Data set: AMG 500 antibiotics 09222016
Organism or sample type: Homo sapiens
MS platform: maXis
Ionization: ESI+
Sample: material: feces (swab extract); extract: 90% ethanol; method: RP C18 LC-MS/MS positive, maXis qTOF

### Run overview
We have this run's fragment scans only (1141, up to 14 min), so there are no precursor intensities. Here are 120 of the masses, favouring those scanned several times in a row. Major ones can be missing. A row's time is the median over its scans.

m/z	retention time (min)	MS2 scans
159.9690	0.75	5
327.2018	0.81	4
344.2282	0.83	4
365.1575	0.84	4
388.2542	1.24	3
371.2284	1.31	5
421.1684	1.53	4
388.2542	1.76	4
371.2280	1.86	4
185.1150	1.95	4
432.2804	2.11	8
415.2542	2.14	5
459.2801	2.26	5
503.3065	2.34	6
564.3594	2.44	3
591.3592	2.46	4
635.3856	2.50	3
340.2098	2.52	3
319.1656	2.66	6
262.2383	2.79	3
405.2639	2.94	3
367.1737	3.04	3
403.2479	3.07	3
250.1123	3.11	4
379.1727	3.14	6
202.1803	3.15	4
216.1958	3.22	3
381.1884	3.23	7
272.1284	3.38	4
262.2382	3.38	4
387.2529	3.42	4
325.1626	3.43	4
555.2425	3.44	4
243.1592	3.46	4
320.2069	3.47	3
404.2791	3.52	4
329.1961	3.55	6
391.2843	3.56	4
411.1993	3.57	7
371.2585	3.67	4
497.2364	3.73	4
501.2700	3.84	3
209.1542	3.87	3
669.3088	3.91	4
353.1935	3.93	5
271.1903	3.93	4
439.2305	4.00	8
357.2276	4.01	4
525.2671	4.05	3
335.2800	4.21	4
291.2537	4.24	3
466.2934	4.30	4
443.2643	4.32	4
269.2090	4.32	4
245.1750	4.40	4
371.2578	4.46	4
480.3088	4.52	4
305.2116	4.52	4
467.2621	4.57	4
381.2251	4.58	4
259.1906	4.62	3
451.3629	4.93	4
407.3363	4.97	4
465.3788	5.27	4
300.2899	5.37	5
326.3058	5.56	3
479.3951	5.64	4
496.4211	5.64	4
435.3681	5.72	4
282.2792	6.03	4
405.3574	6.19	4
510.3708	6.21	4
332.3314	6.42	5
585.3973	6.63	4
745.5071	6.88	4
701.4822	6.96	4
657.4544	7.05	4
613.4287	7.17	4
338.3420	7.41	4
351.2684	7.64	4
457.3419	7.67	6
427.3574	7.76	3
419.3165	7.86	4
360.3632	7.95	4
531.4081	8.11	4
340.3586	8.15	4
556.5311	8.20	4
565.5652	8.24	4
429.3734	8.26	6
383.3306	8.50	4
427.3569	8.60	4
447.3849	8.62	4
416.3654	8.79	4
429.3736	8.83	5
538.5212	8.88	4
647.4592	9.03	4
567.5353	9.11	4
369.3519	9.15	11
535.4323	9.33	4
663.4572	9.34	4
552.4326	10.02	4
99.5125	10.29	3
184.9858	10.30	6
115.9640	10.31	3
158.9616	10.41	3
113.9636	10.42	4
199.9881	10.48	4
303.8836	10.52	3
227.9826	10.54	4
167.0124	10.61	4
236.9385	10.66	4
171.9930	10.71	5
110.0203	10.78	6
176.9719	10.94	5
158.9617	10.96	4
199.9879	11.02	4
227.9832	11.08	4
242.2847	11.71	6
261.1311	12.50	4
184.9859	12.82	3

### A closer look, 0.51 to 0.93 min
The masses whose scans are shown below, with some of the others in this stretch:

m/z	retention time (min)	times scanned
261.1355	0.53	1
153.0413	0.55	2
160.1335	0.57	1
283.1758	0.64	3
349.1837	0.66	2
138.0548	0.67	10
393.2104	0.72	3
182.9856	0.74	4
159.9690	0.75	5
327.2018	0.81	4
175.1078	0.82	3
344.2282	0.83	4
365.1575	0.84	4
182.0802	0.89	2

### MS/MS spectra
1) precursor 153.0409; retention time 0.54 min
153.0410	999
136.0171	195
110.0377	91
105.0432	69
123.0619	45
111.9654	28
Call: C5H5N4O2+; most likely C5H4N4O2 as [M+H]+. No structure assigned.

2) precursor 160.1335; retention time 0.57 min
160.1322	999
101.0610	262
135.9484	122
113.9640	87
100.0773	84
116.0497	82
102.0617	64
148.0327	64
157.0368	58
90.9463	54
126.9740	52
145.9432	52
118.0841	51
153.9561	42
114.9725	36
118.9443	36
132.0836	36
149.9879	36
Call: Ion formula C8H18NO2+; adduct and structure open.

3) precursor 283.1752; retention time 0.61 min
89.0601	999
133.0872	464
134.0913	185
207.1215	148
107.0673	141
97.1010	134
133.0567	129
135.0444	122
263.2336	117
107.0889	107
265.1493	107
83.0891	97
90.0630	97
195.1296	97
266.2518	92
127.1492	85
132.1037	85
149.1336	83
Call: [M+H]+ of C12H26O7; best candidate, uncertain: Hexaethylene glycol, OCCOCCOCCOCCOCCOCCO. Confidence 0.58.
Possible structures for C12H26O7 [M+H]+ (probability): Hexaethylene glycol, OCCOCCOCCOCCOCCOCCO (0.58); other (0.42)

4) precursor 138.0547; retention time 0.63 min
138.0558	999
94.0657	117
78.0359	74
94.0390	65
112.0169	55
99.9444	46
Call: Ion formula C7H8NO2+; adduct and structure open.

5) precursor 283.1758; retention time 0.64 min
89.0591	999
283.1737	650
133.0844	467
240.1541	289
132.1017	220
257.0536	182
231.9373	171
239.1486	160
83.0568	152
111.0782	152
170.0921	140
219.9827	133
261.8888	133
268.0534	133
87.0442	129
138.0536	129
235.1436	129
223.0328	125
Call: Assigned ions: 239.1486 C10H23O6+, 89.0591 C4H9O2+, 87.0442 C4H7O2+. [M+H]+ of C12H26O7; best candidate, uncertain: Hexaethylene glycol, OCCOCCOCCOCCOCCOCCO. Some main peaks are unassigned, so the spectrum may be mixed.

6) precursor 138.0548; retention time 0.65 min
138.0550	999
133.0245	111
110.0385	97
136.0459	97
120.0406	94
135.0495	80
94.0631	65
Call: Ion formula C7H8NO2+; adduct and structure open.

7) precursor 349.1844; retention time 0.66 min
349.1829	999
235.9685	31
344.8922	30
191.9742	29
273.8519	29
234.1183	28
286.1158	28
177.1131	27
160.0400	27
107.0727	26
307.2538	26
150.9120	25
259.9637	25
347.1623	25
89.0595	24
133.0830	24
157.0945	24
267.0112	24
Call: Tentative composition C14H30NaO8+. This ion alone may not settle the call.

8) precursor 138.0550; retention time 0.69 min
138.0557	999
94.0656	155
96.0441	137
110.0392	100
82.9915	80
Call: Fragments: 96.0441 C5H6NO+, 94.0656 C6H8N+. Ion formula C7H8NO2+; adduct and structure open. Confidence 1.00.

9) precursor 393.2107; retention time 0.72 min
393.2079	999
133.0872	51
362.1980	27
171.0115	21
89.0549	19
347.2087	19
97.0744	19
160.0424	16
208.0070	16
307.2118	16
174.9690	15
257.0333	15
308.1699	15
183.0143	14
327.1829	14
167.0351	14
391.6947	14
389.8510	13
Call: Tentative composition C16H34NaO9+. This ion alone may not settle the call.

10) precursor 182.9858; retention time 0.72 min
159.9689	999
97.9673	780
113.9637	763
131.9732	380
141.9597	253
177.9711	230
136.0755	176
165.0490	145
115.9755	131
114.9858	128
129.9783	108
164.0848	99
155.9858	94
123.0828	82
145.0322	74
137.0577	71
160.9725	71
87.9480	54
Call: Reads as inorganic or metal-containing ion. Confidence 0.80.

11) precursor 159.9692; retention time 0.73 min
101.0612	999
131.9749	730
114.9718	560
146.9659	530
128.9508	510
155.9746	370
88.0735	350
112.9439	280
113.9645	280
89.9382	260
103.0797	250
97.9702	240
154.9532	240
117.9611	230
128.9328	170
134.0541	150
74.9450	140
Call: Reads as inorganic or metal-containing ion. This scan alone may not settle the call. Confidence 0.78.

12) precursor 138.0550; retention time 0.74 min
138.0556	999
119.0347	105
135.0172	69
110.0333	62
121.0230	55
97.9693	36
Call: Ion formula C7H8NO2+; adduct and structure open.

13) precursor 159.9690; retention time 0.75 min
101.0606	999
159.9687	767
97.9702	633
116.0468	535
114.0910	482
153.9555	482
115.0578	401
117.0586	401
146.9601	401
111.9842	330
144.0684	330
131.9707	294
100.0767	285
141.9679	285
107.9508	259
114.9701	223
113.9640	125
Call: Precursor loses CH2O2 to 113.9640.

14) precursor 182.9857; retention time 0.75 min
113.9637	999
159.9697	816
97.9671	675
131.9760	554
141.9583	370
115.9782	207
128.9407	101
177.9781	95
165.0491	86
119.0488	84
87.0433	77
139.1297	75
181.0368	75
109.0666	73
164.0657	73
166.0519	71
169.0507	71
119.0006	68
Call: Reads as inorganic or metal-containing ion. Confidence 0.80.

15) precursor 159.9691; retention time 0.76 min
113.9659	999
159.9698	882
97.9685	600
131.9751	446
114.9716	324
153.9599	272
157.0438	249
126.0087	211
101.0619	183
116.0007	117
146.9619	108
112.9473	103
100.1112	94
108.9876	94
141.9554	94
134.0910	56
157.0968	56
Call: Tentative composition C4H2NO4S+. This scan alone may not settle the call.

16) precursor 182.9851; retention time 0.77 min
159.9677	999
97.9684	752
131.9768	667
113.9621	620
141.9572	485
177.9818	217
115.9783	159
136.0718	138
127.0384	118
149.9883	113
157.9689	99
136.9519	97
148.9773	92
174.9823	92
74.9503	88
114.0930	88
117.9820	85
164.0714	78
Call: Reads as inorganic or metal-containing ion. Confidence 0.80.

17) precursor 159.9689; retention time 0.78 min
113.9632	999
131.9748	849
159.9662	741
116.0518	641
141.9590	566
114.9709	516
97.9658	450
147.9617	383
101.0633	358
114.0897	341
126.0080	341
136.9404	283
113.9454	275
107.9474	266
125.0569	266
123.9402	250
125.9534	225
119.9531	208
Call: Tentative composition C4H2NO4S+. The call may need more than this one scan.

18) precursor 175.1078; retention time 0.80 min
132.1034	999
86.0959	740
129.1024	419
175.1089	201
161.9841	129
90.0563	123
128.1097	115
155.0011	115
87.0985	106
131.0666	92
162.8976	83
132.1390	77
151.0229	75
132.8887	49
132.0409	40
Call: Precursor loses CH2O2 to 129.1024. Low-mass fragments fit 86.0959 C5H12N+.

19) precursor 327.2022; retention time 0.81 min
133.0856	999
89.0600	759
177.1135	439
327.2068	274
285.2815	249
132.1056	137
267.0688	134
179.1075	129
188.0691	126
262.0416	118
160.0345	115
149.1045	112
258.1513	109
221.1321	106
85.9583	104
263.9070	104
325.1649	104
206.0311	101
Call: Peaks explained: 179.1075 C11H15O2+, 133.0856 C6H13O3+, 89.0600 C4H9O2+. [M+H]+ of C14H30O8; best candidate, uncertain: heptaethylene glycol, OCCOCCOCCOCCOCCOCCOCCO.

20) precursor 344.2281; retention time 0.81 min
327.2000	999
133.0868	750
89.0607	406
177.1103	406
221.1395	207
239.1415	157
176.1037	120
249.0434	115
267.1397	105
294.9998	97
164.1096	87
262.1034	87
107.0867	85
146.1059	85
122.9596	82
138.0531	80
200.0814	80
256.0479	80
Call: Comes out with scan 19, and together they fit one molecule, C14H30O8, as [M+H]+ there and [M+NH4]+ here. Fragments: 327.2000 C14H31O8+, 133.0868 C6H13O3+. [M+NH4]+ of C14H30O8; best candidate, uncertain: heptaethylene glycol, OCCOCCOCCOCCOCCOCCOCCO. Confidence 0.58.
Possible structures for C14H30O8 [M+NH4]+ (probability): heptaethylene glycol, OCCOCCOCCOCCOCCOCCOCCO (0.58); other (0.42)

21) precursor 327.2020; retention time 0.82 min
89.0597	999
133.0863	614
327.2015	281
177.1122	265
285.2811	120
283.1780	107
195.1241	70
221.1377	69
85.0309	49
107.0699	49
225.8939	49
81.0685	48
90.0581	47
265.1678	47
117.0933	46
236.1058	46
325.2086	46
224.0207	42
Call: [M+H]+ of C14H30O8; best candidate, uncertain: heptaethylene glycol, OCCOCCOCCOCCOCCOCCOCCO. This scan alone may not settle the call. Confidence 0.54.
Possible structures for C14H30O8 [M+H]+ (probability): heptaethylene glycol, OCCOCCOCCOCCOCCOCCOCCO (0.54); other (0.46)

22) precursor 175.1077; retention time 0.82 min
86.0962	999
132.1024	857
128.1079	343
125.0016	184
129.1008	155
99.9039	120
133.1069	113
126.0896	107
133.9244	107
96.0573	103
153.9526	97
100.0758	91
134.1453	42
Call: Assigned ions: 132.1024 C6H14NO2+, 100.0758 C5H10NO+, 86.0962 C5H12N+. C7H15N2O3+; most likely C7H14N2O3 as [M+H]+. No structure assigned. Confidence 0.95.
Possible structures for C7H14N2O3 [M+H]+ (probability): CC(C)CC(NC(N)=O)C(=O)O (0.43); 2-(carbamoylamino)-3-methylpentanoic acid, CCC(C)C(NC(N)=O)C(=O)O (0.09); other (0.48)

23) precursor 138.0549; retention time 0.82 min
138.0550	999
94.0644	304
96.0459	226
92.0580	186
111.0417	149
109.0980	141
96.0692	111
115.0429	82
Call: Ion formula C7H8NO2+; adduct and structure open.

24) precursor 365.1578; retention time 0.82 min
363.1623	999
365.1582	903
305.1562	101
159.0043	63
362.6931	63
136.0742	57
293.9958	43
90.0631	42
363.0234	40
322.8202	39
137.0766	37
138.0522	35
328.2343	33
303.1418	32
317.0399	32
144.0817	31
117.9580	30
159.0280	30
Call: Appears at about the same time as scan 19, and together they fit one molecule, C14H30O8, as [M+H]+ there and [M+K]+ here. So this ion is probably C14H30KO8+.

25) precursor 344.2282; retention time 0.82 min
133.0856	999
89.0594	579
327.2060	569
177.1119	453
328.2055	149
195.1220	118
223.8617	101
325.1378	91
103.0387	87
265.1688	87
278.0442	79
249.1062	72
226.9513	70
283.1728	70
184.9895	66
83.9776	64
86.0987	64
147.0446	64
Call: Comes out with scan 19, and the two masses fit one molecule, C14H30O8, as [M+H]+ there and [M+NH4]+ here. Fragments: 195.1220 C8H19O5+, 177.1119 C8H17O4+, 133.0856 C6H13O3+, 89.0594 C4H9O2+. [M+NH4]+ of C14H30O8, probably heptaethylene glycol, OCCOCCOCCOCCOCCOCCOCCO. Confidence 0.85. Likely class: Organooxygen compounds.
Possible structures for C14H30O8 [M+NH4]+ (probability): heptaethylene glycol, OCCOCCOCCOCCOCCOCCOCCO (0.85); other (0.15)

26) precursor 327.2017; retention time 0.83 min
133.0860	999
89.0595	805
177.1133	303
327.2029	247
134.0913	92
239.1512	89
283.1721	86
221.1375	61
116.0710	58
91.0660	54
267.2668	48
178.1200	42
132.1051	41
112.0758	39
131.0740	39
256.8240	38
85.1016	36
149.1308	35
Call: Appears at about the same time as scan 25, and together they fit one molecule, C14H30O8, as [M+NH4]+ there and [M+H]+ here. C14H30O8, seen as [M+H]+; assigned to heptaethylene glycol, OCCOCCOCCOCCOCCOCCOCCO. Confidence 0.93. Likely class: Organooxygen compounds. This scan alone may not settle the call.
Possible structures for C14H30O8 [M+H]+ (probability): heptaethylene glycol, OCCOCCOCCOCCOCCOCCOCCO (0.93); other (0.07)

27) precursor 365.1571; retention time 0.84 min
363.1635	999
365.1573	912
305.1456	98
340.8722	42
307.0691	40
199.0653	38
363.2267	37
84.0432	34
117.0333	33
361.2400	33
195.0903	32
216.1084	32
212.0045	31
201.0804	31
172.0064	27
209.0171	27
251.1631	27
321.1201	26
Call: Appears at about the same time as scan 25, and together they fit one molecule, C14H30O8, as [M+NH4]+ there and [M+K]+ here. That would make the ion C14H30KO8+.

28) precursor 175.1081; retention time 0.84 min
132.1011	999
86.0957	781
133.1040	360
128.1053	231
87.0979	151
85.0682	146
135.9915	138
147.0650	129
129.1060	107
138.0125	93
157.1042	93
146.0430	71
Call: Tentative composition C7H15N2O3+. The call may need more than this one scan. Confidence 0.60.
Possible structures for C7H14N2O3 [M+H]+ (probability): CC(C)CC(NC(N)=O)C(=O)O (0.23); 2-(carbamoylamino)-3-methylpentanoic acid, CCC(C)C(NC(N)=O)C(=O)O (0.05); other (0.72)

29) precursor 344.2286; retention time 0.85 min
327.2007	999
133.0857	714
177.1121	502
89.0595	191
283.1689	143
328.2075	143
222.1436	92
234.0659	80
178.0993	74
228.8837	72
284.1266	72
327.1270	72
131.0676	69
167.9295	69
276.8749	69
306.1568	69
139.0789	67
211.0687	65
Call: Elutes with scan 19, and together they fit one molecule, C14H30O8, as [M+H]+ there and [M+NH4]+ here. Fragments: 327.2007 C14H31O8+, 133.0857 C6H13O3+. [M+NH4]+ of C14H30O8; best candidate, uncertain: heptaethylene glycol, OCCOCCOCCOCCOCCOCCOCCO. Confidence 0.58.
Possible structures for C14H30O8 [M+NH4]+ (probability): heptaethylene glycol, OCCOCCOCCOCCOCCOCCOCCO (0.58); other (0.42)

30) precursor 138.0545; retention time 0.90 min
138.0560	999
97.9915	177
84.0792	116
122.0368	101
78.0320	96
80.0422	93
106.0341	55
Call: Tentative composition C7H8NO2+. This scan alone may not settle the call.

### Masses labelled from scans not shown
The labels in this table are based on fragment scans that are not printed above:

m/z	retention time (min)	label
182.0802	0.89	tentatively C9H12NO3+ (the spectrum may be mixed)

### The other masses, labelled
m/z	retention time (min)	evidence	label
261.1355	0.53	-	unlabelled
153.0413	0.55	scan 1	probably C5H4N4O2 [M+H]+
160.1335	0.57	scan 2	probably C8H18NO2+
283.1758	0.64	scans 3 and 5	tentatively Hexaethylene glycol, C12H26O7 [M+H]+, usually a lab contaminant
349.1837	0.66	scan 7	tentatively C14H30NaO8+
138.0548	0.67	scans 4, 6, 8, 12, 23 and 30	probably C7H8NO2+
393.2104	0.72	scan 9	tentatively C16H34NaO9+
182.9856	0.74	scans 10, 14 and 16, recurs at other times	probably an inorganic or metal-containing ion (perhaps background, or a peak's tail)
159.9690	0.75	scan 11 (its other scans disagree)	probably an inorganic or metal-containing ion
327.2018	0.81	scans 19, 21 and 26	likely heptaethylene glycol, C14H30O8 [M+H]+, usually a lab contaminant
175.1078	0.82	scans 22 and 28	probably C7H14N2O3 [M+H]+
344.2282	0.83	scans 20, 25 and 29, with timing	probably [M+NH4]+ of the molecule that gives 327.2018 (likely heptaethylene glycol), usually a lab contaminant
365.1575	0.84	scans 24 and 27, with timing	probably [M+K]+ of the molecule that gives 327.2018 (likely heptaethylene glycol), usually a lab contaminant

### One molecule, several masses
- At 0.81 min, 3 masses probably come from one molecule, likely heptaethylene glycol (C14H30O8), usually a lab contaminant: 327.2018 [M+H]+, 344.2282 [M+NH4]+ and 365.1575 [M+K]+.